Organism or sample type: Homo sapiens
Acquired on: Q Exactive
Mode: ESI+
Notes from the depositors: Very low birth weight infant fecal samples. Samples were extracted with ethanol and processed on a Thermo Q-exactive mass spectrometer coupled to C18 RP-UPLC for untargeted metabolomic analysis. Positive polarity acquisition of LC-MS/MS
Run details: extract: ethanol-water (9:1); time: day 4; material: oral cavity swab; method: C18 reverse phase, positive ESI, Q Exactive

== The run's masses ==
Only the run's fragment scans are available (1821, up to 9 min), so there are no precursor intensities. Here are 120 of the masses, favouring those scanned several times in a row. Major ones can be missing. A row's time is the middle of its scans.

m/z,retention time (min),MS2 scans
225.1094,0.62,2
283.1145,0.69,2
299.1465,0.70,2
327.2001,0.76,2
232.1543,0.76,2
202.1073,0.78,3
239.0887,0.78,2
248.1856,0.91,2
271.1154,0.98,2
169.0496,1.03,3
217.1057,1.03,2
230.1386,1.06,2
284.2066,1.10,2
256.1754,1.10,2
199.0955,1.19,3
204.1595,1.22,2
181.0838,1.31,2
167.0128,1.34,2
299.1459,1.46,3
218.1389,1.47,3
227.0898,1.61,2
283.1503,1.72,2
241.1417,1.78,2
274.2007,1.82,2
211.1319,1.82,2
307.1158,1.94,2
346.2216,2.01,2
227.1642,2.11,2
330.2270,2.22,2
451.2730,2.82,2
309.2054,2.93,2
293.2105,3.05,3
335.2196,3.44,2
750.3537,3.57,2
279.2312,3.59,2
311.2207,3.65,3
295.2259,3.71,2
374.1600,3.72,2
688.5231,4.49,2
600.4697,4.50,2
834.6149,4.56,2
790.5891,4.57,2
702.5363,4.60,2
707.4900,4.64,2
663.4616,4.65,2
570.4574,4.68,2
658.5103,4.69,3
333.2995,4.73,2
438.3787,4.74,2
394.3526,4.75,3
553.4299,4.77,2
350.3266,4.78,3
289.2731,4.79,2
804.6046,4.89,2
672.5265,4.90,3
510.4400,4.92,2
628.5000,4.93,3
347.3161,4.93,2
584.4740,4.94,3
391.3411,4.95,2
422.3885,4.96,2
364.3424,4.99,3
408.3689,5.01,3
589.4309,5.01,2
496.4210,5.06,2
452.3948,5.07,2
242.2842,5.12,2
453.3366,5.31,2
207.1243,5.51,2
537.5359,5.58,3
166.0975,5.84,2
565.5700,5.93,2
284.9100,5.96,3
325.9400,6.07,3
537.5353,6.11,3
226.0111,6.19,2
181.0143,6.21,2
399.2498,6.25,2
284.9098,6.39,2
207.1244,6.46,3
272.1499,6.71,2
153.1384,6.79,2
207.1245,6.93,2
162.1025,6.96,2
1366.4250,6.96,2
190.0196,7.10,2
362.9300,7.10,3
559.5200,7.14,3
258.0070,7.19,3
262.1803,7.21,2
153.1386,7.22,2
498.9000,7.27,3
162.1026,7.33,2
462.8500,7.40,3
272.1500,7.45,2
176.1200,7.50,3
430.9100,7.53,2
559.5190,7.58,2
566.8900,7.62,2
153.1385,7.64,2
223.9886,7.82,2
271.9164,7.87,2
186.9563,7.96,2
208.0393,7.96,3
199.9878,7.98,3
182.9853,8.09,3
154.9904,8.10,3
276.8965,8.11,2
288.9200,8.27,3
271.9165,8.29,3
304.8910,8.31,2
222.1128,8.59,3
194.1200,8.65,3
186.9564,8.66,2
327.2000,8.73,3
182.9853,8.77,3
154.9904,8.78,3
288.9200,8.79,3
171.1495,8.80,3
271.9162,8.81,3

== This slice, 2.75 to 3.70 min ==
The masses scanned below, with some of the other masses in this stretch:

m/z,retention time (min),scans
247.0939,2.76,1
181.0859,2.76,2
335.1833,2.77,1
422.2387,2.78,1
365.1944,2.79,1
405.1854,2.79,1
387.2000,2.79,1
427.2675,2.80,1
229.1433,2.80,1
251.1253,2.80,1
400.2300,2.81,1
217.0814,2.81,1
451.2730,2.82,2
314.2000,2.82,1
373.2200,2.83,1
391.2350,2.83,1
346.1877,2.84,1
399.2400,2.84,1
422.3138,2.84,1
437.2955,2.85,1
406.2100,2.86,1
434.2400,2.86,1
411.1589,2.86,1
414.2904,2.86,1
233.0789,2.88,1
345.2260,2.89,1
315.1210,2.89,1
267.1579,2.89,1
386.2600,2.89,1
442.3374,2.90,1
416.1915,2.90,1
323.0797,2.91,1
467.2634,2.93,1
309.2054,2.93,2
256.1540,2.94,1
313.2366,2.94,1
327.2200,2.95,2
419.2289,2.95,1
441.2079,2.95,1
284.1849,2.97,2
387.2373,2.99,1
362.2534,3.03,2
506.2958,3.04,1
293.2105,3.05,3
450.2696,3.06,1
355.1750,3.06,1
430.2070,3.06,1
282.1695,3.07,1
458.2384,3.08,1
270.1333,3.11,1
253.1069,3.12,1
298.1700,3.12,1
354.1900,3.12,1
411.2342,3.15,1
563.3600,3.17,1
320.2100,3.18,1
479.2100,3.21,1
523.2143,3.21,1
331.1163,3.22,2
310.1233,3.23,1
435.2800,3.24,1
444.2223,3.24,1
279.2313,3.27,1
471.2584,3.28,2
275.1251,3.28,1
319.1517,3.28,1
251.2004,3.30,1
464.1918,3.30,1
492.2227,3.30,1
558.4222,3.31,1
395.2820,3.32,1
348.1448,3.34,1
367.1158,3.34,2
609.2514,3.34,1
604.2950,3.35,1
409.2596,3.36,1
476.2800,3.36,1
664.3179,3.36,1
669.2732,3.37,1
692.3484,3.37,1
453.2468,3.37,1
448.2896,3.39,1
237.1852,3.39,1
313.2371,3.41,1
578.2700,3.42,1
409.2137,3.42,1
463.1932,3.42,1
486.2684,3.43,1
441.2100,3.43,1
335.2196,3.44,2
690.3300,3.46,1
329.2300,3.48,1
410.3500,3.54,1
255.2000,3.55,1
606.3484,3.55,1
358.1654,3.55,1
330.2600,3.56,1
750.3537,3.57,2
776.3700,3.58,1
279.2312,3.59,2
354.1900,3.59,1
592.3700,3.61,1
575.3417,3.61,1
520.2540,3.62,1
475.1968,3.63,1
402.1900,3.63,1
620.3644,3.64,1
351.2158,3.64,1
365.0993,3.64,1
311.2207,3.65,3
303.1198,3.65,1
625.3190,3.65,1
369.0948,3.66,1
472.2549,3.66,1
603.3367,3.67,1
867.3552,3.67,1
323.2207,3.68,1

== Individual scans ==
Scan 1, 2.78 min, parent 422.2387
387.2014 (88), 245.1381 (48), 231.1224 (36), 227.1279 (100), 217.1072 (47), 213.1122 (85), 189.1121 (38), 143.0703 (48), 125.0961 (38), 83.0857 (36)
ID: Tentative composition C19H36NO9+.
Fragment ions: 83.0857 C6H11+; 125.0961 C8H13O+; 143.0703 C7H11O3+; 189.1121 C9H17O4+; 213.1122 C11H17O4+; 217.1072 C10H17O5+; 227.1279 C12H19O4+; 231.1224 C11H19O5+; 245.1381 C12H21O5+; 387.2014 C19H31O8+ loss of H2O + NH3

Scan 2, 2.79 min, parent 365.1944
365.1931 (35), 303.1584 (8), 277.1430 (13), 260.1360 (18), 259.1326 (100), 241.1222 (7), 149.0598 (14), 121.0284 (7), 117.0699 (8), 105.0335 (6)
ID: Tentative composition C20H29O6+. This scan alone may not settle the call. Estimated probability 0.61.
Fragment ions: 105.0335 C7H5O+; 117.0699 C9H9+; 121.0284 C7H5O2+; 149.0598 C9H9O2+; 259.1326 C16H19O3+; 277.1430 C16H21O4+ loss of C4H8O2; 303.1584 C18H23O4+ loss of C2H6O2; 365.1931 precursor

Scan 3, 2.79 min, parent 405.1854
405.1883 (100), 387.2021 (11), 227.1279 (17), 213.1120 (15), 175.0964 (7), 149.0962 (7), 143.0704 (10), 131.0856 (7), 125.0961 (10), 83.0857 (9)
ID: By mass alone: 149.0962 C10H13O+, 143.0704 C7H11O3+, 131.0856 C10H11+, 125.0961 C8H13O+, 83.0857 C6H11+. No formula scored well. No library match.

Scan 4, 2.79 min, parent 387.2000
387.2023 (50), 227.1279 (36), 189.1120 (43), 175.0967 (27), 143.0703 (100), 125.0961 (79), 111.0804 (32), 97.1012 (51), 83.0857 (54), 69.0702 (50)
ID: Ion C19H31O8+, likely [M+H]+ of C19H30O8; structure open. Estimated probability 0.78.
Fragment ions: 69.0702 C5H9+; 83.0857 C6H11+; 97.1012 C7H13+; 111.0804 C7H11O+; 125.0961 C8H13O+; 143.0703 C7H11O3+; 175.0967 C8H15O4+; 189.1120 C9H17O4+; 227.1279 C12H19O4+; 387.2023 precursor

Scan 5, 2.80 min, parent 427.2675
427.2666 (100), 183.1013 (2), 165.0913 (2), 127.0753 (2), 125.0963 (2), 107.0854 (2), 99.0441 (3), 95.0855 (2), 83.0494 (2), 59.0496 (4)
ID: Tentative composition C21H40NaO7+. This ion alone may not settle the call. Estimated probability 0.72.
Fragment ions: 59.0496 C3H7O+; 83.0494 C5H7O+; 95.0855 C7H11+; 99.0441 C5H7O2+; 107.0854 C8H11+; 125.0963 C8H13O+; 127.0753 C7H11O2+; 165.0913 C10H13O2+; 183.1013 C10H15O3+; 427.2666 precursor

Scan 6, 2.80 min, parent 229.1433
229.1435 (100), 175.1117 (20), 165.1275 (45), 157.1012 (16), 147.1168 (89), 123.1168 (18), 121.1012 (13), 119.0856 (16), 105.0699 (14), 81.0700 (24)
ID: Level 3: C12H20O4 | [M+H]+ | FA 12:2;O2 or isomer. (fatty acid).
Fragment ions: 81.0700 C6H9+; 105.0699 C8H9+; 119.0856 C9H11+; 121.1012 C9H13+; 123.1168 C9H15+; 147.1168 C11H15+; 157.1012 C12H13+; 165.1275 C11H17O+ loss of CH2O2 + H2O; 175.1117 C12H15O+ loss of 3 H2O; 229.1435 precursor

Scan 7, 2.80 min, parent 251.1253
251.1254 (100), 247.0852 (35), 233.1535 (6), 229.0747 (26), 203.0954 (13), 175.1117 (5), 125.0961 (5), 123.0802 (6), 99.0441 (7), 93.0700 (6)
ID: Appears at about the same time as scan 6, and the two masses fit one molecule, C12H20O4, as [M+H]+ there and [M+Na]+ here. The ion is then C12H20NaO4+.

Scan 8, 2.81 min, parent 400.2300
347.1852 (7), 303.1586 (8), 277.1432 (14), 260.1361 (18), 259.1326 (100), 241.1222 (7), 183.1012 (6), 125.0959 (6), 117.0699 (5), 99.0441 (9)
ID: By mass alone: 117.0699 C9H9+, 99.0441 C5H7O2+. No formula scored well. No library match.

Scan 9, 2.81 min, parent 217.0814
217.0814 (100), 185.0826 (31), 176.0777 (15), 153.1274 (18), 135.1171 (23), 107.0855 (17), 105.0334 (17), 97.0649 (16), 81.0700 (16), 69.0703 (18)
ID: No formula scored well. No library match.

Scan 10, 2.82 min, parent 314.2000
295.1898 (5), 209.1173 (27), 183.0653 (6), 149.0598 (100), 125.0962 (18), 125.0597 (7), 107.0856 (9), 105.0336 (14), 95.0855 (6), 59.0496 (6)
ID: By mass alone: 125.0962 C8H13O+, 107.0856 C8H11+, 95.0855 C7H11+, 59.0496 C3H7O+. No formula scored well. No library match.

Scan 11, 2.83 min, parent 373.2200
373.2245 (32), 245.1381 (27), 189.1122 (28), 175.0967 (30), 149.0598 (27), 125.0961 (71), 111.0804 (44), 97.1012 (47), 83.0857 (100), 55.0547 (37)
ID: Ion C19H33O7+, likely [M+H]+ of C19H32O7; structure open. Estimated probability 0.71.
Fragment ions: 55.0547 C4H7+; 83.0857 C6H11+; 97.1012 C7H13+; 111.0804 C7H11O+; 125.0961 C8H13O+; 149.0598 C9H9O2+; 175.0967 C8H15O4+; 189.1122 C9H17O4+; 245.1381 C12H21O5+; 373.2245 precursor

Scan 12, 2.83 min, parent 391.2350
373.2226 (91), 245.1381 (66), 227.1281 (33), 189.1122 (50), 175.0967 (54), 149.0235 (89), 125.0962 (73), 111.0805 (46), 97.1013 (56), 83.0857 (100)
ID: Tentative composition C19H35O8+.
Fragment ions: 83.0857 C6H11+; 97.1013 C7H13+; 111.0805 C7H11O+; 125.0962 C8H13O+; 149.0235 C8H5O3+; 175.0967 C8H15O4+; 189.1122 C9H17O4+; 227.1281 C12H19O4+; 245.1381 C12H21O5+; 373.2226 C19H33O7+ loss of H2O

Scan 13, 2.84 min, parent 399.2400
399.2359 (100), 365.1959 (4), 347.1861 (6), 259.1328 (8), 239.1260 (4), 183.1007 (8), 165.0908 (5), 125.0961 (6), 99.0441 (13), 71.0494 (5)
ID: By mass alone: 125.0961 C8H13O+, 99.0441 C5H7O2+, 71.0494 C4H7O+. Candidate ion formulas, none certain: C22H31N4O3+ 0.09. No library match.

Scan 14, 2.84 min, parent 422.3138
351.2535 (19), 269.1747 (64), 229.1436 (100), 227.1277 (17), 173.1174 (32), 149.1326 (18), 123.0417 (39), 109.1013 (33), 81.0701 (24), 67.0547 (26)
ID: Likely the lipid MG 18:1;O3 (C21H40O7, [M+NH4]+). Estimated probability 0.73.
Fragment ions: 67.0547 C5H7+; 81.0701 C6H9+; 109.1013 C8H13+; 149.1326 C11H17+; 173.1174 C9H17O3+; 227.1277 C12H19O4+; 229.1436 C12H21O4+; 351.2535 C21H35O4+

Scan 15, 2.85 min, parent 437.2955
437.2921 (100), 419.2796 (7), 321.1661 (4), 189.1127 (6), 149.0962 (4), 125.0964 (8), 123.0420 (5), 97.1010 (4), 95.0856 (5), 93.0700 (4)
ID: By mass alone: 149.0962 C10H13O+, 125.0964 C8H13O+, 97.1010 C7H13+, 95.0856 C7H11+, 93.0700 C7H9+. No formula scored well. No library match.

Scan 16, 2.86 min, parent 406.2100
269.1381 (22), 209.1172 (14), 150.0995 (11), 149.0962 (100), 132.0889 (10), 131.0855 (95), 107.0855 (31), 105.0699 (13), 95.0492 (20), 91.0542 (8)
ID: By mass alone: 149.0962 C10H13O+, 131.0855 C10H11+, 107.0855 C8H11+, 105.0699 C8H9+, 95.0492 C6H7O+, 91.0542 C7H7+. No formula scored well. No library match.

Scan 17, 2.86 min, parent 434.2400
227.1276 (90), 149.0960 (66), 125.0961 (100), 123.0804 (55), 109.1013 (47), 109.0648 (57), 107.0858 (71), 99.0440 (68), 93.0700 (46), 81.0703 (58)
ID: Tentative composition C20H36NO9+. Estimated probability 0.77.
Fragment ions: 81.0703 C6H9+; 93.0700 C7H9+; 99.0440 C5H7O2+; 107.0858 C8H11+; 109.0648 C7H9O+; 109.1013 C8H13+; 123.0804 C8H11O+; 125.0961 C8H13O+; 149.0960 C10H13O+; 227.1276 C12H19O4+

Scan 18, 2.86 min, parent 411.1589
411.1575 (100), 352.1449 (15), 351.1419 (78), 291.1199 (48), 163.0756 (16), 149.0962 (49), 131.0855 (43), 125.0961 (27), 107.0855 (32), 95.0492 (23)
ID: By mass alone: 149.0962 C10H13O+, 131.0855 C10H11+, 125.0961 C8H13O+, 107.0855 C8H11+, 95.0492 C6H7O+. No formula scored well. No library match.

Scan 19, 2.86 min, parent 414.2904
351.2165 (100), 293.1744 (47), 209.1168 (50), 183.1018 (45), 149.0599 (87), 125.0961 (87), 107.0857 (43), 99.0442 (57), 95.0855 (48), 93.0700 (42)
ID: By mass alone: 125.0961 C8H13O+, 107.0857 C8H11+, 99.0442 C5H7O2+, 95.0855 C7H11+, 93.0700 C7H9+. No formula scored well. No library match.

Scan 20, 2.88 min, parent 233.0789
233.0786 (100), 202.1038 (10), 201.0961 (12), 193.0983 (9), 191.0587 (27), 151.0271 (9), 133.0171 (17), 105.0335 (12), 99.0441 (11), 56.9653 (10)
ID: The ion is C11H14NaO4+. This ion alone may not settle the call.

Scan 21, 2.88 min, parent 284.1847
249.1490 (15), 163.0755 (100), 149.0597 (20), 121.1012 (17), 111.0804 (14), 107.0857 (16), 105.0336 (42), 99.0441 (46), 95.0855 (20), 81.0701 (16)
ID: Ion C15H26NO4+, likely [M+NH4]+ of C15H22O4; structure open. Estimated probability 0.85.
Fragment ions: 81.0701 C6H9+; 95.0855 C7H11+; 99.0441 C5H7O2+; 105.0336 C7H5O+; 107.0857 C8H11+; 111.0804 C7H11O+; 121.1012 C9H13+; 149.0597 C9H9O2+; 249.1490 C15H21O3+ loss of H2O + NH3

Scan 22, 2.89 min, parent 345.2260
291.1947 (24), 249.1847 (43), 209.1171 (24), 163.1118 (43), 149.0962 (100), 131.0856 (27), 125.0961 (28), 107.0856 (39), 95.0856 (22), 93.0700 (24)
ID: Ion C18H33O6+, likely [M+H]+ of C18H32O6; structure open. Estimated probability 0.80.
Fragment ions: 93.0700 C7H9+; 95.0856 C7H11+; 107.0856 C8H11+; 125.0961 C8H13O+; 131.0856 C10H11+; 149.0962 C10H13O+; 163.1118 C11H15O+; 249.1847 C16H25O2+; 291.1947 C18H27O3+ loss of 3 H2O

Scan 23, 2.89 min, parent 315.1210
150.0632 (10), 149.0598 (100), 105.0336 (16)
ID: [M+H]+ of C18H18O5, probably Diethylene glycol dibenzoate, O=C(OCCOCCOC(=O)c1ccccc1)c1ccccc1. Estimated probability 0.80.
Fragment ions: 105.0336 C7H5O+ benzoyl; 149.0598 C9H9O2+ (*CCOC(=O)c1ccccc1)
Structure candidates for C18H18O5 [M+H]+, most likely first: Diethylene glycol dibenzoate, O=C(OCCOCCOC(=O)c1ccccc1)c1ccccc1 80%; something else 20%

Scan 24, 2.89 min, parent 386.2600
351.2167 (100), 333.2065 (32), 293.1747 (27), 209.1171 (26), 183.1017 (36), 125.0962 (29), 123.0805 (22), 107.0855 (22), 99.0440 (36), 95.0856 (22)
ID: By mass alone: 125.0962 C8H13O+, 123.0805 C8H11O+, 107.0855 C8H11+, 99.0440 C5H7O2+, 95.0856 C7H11+. No formula scored well. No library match.

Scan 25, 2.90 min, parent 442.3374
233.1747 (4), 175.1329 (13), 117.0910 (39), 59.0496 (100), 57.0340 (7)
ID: [M+NH4]+ of C21H44O8, probably PPG (7), CC(O)COC(C)COC(C)COC(C)COC(C)COC(C)COC(C)CO. Estimated probability 0.86. Class: Organooxygen compounds.
Fragment ions: 57.0340 C3H5O+; 59.0496 C3H7O+; 117.0910 C6H13O2+; 175.1329 C9H19O3+; 233.1747 C12H25O4+
Structure candidates for C21H44O8 [M+NH4]+, most likely first: PPG (7), CC(O)COC(C)COC(C)COC(C)COC(C)COC(C)COC(C)CO 86%; CC(O)COCC(C)OCC(C)OCC(C)OCC(C)OCC(C)OCC(C)O 3%; something else 11%

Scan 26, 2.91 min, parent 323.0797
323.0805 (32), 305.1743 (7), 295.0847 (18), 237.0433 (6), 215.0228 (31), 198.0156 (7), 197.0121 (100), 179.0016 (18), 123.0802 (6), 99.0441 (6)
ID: Reads as metal adduct ion. This scan alone may not settle the call. Estimated probability 0.69.

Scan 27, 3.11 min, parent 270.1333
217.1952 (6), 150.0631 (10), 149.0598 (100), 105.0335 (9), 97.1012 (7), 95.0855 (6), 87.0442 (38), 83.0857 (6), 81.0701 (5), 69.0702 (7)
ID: Ion C13H20NO5+, likely [M+NH4]+ of C13H16O5; structure open. Estimated probability 1.00. Class: Benzene and substituted derivatives.
Fragment ions: 69.0702 C5H9+; 81.0701 C6H9+; 83.0857 C6H11+; 87.0442 C4H7O2+; 95.0855 C7H11+; 97.1012 C7H13+; 105.0335 C7H5O+; 149.0598 C9H9O2+
Structure candidates for C13H16O5 [M+NH4]+, most likely first: 2-(2-acetyloxyethoxy)ethyl benzoate, CC(=O)OCCOCCOC(=O)c1ccccc1 (in silico) 15%; 2-hydroxyethyl 2-(2-phenyl-1,3-dioxolan-2-yl)acetate, O=C(CC1(c2ccccc2)OCCO1)OCCO 9%; something else 76%

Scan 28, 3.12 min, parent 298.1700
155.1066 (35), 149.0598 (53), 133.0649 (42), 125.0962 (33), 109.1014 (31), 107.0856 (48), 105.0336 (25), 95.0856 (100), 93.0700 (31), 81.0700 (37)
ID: By mass alone: 125.0962 C8H13O+, 109.1014 C8H13+, 107.0856 C8H11+, 95.0856 C7H11+, 93.0700 C7H9+, 81.0700 C6H9+. No formula scored well. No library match.

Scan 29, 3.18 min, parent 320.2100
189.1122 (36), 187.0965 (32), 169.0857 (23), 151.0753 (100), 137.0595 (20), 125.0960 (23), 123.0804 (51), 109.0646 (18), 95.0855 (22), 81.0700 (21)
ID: By mass alone: 125.0960 C8H13O+, 95.0855 C7H11+, 81.0700 C6H9+. No formula scored well. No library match.

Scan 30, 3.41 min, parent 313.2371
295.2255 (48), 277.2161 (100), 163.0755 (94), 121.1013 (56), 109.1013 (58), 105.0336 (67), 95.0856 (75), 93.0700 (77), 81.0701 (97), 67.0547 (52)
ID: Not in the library, but it fragments like Protolichesterinic acid (C=C1C(=O)OC(CCCCCCCCCCCCC)C1C(=O)O) offset by -12.0000 = -C. So [M+H]+ of C18H32O4. The formula is firmer than the structure.
Fragment ions: 67.0547 C5H7+; 81.0701 C6H9+; 93.0700 C7H9+; 95.0856 C7H11+; 109.1013 C8H13+; 121.1013 C9H13+; 163.0755 C10H11O2+; 277.2161 C18H29O2+ loss of 2 H2O; 295.2255 C18H31O3+ loss of H2O

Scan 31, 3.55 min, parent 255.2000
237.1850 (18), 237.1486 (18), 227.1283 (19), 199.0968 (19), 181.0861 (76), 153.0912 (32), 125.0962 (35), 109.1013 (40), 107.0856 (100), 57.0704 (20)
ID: No formula scored well. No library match.

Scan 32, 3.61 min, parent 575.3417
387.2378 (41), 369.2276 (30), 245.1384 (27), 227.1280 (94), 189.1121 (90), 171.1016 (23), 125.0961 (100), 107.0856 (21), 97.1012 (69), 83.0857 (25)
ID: Tentative composition C29H51O11+.
Fragment ions: 83.0857 C6H11+; 97.1012 C7H13+; 107.0856 C8H11+; 125.0961 C8H13O+; 171.1016 C9H15O3+; 189.1121 C9H17O4+; 227.1280 C12H19O4+; 245.1384 C12H21O5+; 369.2276 C20H33O6+; 387.2378 C20H35O7+

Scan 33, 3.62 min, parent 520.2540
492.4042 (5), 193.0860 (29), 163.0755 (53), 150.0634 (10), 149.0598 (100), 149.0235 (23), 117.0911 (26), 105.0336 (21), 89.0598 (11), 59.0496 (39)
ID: Tentative composition C27H38NO9+. Estimated probability 0.56.
Fragment ions: 59.0496 C3H7O+; 89.0598 C4H9O2+; 105.0336 C7H5O+; 117.0911 C6H13O2+; 149.0235 C8H5O3+; 149.0598 C9H9O2+; 163.0755 C10H11O2+; 193.0860 C11H13O3+

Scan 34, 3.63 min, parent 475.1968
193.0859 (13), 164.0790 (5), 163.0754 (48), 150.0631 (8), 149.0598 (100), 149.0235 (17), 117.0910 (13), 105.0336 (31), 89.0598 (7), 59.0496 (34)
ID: Tentative composition C25H31O9+. This scan alone may not settle the call. Estimated probability 0.75.
Fragment ions: 59.0496 C3H7O+; 89.0598 C4H9O2+; 105.0336 C7H5O+; 117.0910 C6H13O2+; 149.0235 C8H5O3+; 149.0598 C9H9O2+; 163.0754 C10H11O2+; 193.0859 C11H13O3+

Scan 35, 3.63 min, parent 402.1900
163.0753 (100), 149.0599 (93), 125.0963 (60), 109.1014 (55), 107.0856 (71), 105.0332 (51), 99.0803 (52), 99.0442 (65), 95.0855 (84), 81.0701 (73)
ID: Tentative composition C22H28NO6+. This ion alone may not settle the call. Estimated probability 0.53.
Fragment ions: 81.0701 C6H9+; 95.0855 C7H11+; 99.0442 C5H7O2+; 99.0803 C6H11O+; 105.0332 C7H5O+; 107.0856 C8H11+; 109.1014 C8H13+; 125.0963 C8H13O+; 149.0599 C9H9O2+; 163.0753 C10H11O2+

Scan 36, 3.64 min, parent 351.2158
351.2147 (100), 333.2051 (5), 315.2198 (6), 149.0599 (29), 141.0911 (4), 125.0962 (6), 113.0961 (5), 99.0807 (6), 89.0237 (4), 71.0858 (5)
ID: The ion is C20H31O5+. This scan alone may not settle the call. Estimated probability 0.92.
Fragment ions: 71.0858 C5H11+; 89.0237 C3H5O3+; 99.0807 C6H11O+; 113.0961 C7H13O+; 125.0962 C8H13O+; 141.0911 C8H13O2+; 149.0599 C9H9O2+; 333.2051 C20H29O4+ loss of H2O; 351.2147 precursor

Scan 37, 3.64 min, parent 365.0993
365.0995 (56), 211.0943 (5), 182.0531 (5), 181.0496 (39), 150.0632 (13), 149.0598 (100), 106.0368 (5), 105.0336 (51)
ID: Tentative composition C19H18NaO6+. Estimated probability 0.68.
Fragment ions: 105.0336 C7H5O+; 149.0598 C9H9O2+; 181.0496 C9H9O4+; 365.0995 precursor
Structure candidates for C19H18O6 [M+Na]+, most likely first: 2-[2-(2-oxo-2-phenylacetyl)oxyethoxy]ethyl benzoate, O=C(OCCOCCOC(=O)c1ccccc1)C(=O)c1ccccc1 18%; something else 82%

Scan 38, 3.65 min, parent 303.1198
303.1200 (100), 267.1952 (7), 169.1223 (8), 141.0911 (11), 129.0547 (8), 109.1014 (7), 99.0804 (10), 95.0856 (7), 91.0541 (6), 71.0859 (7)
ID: Tentative composition C15H20NaO5+. Estimated probability 0.56.
Fragment ions: 71.0859 C5H11+; 91.0541 C7H7+; 95.0856 C7H11+; 99.0804 C6H11O+; 109.1014 C8H13+; 129.0547 C6H9O3+; 141.0911 C8H13O2+; 169.1223 C10H17O2+; 303.1200 precursor

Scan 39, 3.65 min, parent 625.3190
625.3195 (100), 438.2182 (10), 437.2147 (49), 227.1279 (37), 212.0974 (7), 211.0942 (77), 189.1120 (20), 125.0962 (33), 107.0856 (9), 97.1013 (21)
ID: Tentative composition C30H50NaO12+.
Fragment ions: 97.1013 C7H13+; 107.0856 C8H11+; 125.0962 C8H13O+; 189.1120 C9H17O4+; 211.0942 C9H16NaO4+; 227.1279 C12H19O4+; 437.2147 C21H34NaO8+; 625.3195 precursor

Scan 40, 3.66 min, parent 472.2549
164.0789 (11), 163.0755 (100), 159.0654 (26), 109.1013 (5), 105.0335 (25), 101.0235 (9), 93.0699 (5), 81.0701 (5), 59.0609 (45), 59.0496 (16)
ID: Tentative composition C24H34N5O5+. This spectrum alone may not be enough to confirm it. Estimated probability 0.54.
Fragment ions: 59.0496 C3H7O+; 59.0609 C2H7N2+; 81.0701 C6H9+; 93.0699 C7H9+; 101.0235 C4H5O3+; 105.0335 C7H5O+; 109.1013 C8H13+; 159.0654 C7H11O4+; 163.0755 C10H11O2+
Structure candidates for C24H33N5O5 [M+H]+, most likely first: CCC(C)C(NC(=O)CN)C(=O)N1CCCC1C(=O)NC(Cc1c[nH]c2ccccc12)C(=O)O (in silico) 6%; CC(C)CC(NC(=O)CN)C(=O)N1CCCC1C(=O)NC(Cc1c[nH]c2ccccc12)C(=O)O (in silico) 4%; something else 90%

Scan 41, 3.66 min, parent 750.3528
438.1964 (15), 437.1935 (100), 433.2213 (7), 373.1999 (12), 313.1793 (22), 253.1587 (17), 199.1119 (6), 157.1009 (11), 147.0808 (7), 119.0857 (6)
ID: Tentative composition C34H56NO17+. This scan alone may not settle the call.

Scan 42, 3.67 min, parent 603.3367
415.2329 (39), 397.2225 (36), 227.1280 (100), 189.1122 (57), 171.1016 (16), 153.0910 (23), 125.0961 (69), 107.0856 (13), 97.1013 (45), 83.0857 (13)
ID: Tentative composition C30H51O12+.
Fragment ions: 83.0857 C6H11+; 97.1013 C7H13+; 107.0856 C8H11+; 125.0961 C8H13O+; 153.0910 C9H13O2+; 171.1016 C9H15O3+; 189.1122 C9H17O4+; 227.1280 C12H19O4+; 397.2225 C21H33O7+; 415.2329 C21H35O8+

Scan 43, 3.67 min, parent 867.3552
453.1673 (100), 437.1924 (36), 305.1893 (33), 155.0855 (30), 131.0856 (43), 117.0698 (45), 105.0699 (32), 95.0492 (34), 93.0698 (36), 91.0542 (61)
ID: By mass alone: 155.0855 C12H11+, 131.0856 C10H11+, 117.0698 C9H9+, 105.0699 C8H9+, 95.0492 C6H7O+, 93.0698 C7H9+, 91.0542 C7H7+. No formula scored well. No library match.

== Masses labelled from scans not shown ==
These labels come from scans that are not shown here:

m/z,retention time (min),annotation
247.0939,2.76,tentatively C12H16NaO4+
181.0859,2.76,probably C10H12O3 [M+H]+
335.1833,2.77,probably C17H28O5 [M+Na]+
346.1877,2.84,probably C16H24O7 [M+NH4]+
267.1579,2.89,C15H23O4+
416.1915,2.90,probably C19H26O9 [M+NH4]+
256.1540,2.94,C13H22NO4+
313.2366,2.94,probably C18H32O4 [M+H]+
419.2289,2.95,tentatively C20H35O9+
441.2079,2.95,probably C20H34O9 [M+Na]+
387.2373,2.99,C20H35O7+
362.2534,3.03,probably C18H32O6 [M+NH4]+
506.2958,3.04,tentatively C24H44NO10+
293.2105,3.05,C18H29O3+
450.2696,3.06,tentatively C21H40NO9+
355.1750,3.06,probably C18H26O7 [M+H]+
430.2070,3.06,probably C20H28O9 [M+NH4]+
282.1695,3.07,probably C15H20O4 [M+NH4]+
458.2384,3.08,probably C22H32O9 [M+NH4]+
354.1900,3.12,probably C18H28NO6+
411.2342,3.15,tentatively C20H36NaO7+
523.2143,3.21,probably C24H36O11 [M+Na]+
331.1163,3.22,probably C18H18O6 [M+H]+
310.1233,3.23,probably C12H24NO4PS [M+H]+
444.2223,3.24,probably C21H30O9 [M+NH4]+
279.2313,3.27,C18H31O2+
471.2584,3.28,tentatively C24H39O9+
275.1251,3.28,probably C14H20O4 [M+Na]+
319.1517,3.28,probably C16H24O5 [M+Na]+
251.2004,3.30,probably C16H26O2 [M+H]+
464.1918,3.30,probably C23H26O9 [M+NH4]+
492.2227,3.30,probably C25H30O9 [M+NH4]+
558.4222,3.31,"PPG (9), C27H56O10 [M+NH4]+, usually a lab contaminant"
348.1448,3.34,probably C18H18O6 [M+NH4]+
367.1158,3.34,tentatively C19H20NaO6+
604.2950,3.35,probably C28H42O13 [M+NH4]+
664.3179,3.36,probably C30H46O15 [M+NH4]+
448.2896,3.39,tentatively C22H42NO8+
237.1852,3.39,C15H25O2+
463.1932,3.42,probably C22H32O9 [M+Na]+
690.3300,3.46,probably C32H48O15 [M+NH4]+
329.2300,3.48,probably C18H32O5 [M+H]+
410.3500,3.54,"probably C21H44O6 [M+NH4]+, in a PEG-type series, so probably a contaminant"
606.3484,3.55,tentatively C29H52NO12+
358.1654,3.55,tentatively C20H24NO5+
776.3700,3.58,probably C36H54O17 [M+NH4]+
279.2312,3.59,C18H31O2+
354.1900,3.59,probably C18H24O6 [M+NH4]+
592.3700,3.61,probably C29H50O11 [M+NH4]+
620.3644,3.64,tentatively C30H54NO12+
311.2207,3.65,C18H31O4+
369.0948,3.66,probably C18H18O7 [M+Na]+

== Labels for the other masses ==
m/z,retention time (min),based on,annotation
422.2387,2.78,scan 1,tentatively C19H36NO9+
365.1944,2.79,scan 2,tentatively C20H29O6+
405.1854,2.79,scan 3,unlabelled
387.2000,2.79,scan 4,probably C19H30O8 [M+H]+
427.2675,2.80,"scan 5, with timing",probably [M+Na]+ of the molecule that gives 422.3138 (likely MG 18:1;O3)
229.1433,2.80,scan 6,"tentatively FA 12:2;O2 or an isomer, C12H20O4 [M+H]+"
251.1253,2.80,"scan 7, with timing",probably [M+Na]+ of the molecule that gives 229.1433 (tentatively FA 12:2;O2 or an isomer)
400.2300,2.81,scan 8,unlabelled
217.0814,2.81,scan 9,unlabelled
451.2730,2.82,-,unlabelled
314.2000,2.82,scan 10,unlabelled
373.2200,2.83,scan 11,probably C19H32O7 [M+H]+
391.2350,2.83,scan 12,tentatively C19H35O8+
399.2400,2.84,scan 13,unlabelled
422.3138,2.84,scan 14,"likely MG 18:1;O3, C21H40O7 [M+NH4]+"
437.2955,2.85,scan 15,unlabelled
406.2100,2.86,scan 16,unlabelled
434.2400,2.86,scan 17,tentatively C20H36NO9+
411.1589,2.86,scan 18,unlabelled
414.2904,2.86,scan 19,unlabelled
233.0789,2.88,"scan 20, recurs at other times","probably C11H14NaO4+ (perhaps background, or a peak's tail)"
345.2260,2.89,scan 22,probably C18H32O6 [M+H]+
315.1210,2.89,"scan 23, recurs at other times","likely Diethylene glycol dibenzoate, C18H18O5 [M+H]+, usually a lab contaminant (perhaps background, or a peak's tail)"
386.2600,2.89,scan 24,unlabelled
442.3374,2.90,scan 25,"likely PPG (7), C21H44O8 [M+NH4]+, usually a lab contaminant"
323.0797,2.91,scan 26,probably a metal adduct ion
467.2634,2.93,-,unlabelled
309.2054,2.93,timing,probably [M+H-2H2O]+ of the molecule that gives 345.2260 (C18H32O6)
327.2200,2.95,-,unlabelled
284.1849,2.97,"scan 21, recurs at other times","probably C15H22O4 [M+NH4]+ (perhaps background, or a peak's tail)"
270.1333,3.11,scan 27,probably C13H16O5 [M+NH4]+
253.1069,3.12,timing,probably [M+H]+ of the molecule that gives 270.1333 (C13H16O5)
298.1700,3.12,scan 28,unlabelled
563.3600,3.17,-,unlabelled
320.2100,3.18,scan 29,unlabelled
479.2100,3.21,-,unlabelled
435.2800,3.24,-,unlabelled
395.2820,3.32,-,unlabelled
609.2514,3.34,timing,probably [M+Na]+ of the molecule that gives 604.2950 (C28H42O13)
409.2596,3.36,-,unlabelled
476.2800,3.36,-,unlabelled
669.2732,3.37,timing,probably [M+Na]+ of the molecule that gives 664.3179 (C30H46O15)
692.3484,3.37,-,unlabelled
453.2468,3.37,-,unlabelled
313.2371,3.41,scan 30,probably C18H32O4 [M+H]+
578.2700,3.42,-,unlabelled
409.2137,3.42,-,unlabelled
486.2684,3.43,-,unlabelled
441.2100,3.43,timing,probably [M+H]+ of the molecule that gives 463.1932 (C22H32O9)
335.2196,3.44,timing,probably [M+Na]+ of the molecule that gives 313.2371 (C18H32O4)
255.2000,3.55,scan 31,unlabelled
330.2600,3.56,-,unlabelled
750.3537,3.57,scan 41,tentatively C34H56NO17+
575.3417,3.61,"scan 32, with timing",probably [M+H]+ of the molecule that gives 592.3700 (C29H50O11)
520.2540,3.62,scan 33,tentatively C27H38NO9+
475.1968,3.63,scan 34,tentatively C25H31O9+
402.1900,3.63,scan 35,tentatively C22H28NO6+
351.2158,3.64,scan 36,probably C20H31O5+
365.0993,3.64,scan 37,tentatively C19H18NaO6+
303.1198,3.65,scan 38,tentatively C15H20NaO5+
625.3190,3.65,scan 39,tentatively C30H50NaO12+
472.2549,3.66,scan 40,tentatively C24H34N5O5+
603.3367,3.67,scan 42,tentatively C30H51O12+
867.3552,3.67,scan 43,unlabelled
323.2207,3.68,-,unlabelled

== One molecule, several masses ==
- At 2.80 min, 2 masses probably come from one molecule, tentatively FA 12:2;O2 or an isomer (C12H20O4): 229.1433 [M+H]+ and 251.1253 [M+Na]+.
- At 2.84 min, 2 masses probably come from one molecule, likely MG 18:1;O3 (C21H40O7): 422.3138 [M+NH4]+ and 427.2675 [M+Na]+.
- At 2.89 min, 2 masses probably come from one molecule, C18H32O6: 345.2260 [M+H]+ and 309.2054 [M+H-2H2O]+.
- At 3.11 min, 2 masses probably come from one molecule, C13H16O5: 270.1333 [M+NH4]+ and 253.1069 [M+H]+.
- At 3.35 min, 2 masses probably come from one molecule, C28H42O13: 604.2950 [M+NH4]+ and 609.2514 [M+Na]+.
- At 3.36 min, 2 masses probably come from one molecule, C30H46O15: 664.3179 [M+NH4]+ and 669.2732 [M+Na]+.
- At 3.41 min, 2 masses probably come from one molecule, C18H32O4: 313.2371 [M+H]+ and 335.2196 [M+Na]+.
- At 3.42 min, 2 masses probably come from one molecule, C22H32O9: 463.1932 [M+Na]+ and 441.2100 [M+H]+.
- At 3.61 min, 2 masses probably come from one molecule, C29H50O11: 592.3700 [M+NH4]+ and 575.3417 [M+H]+.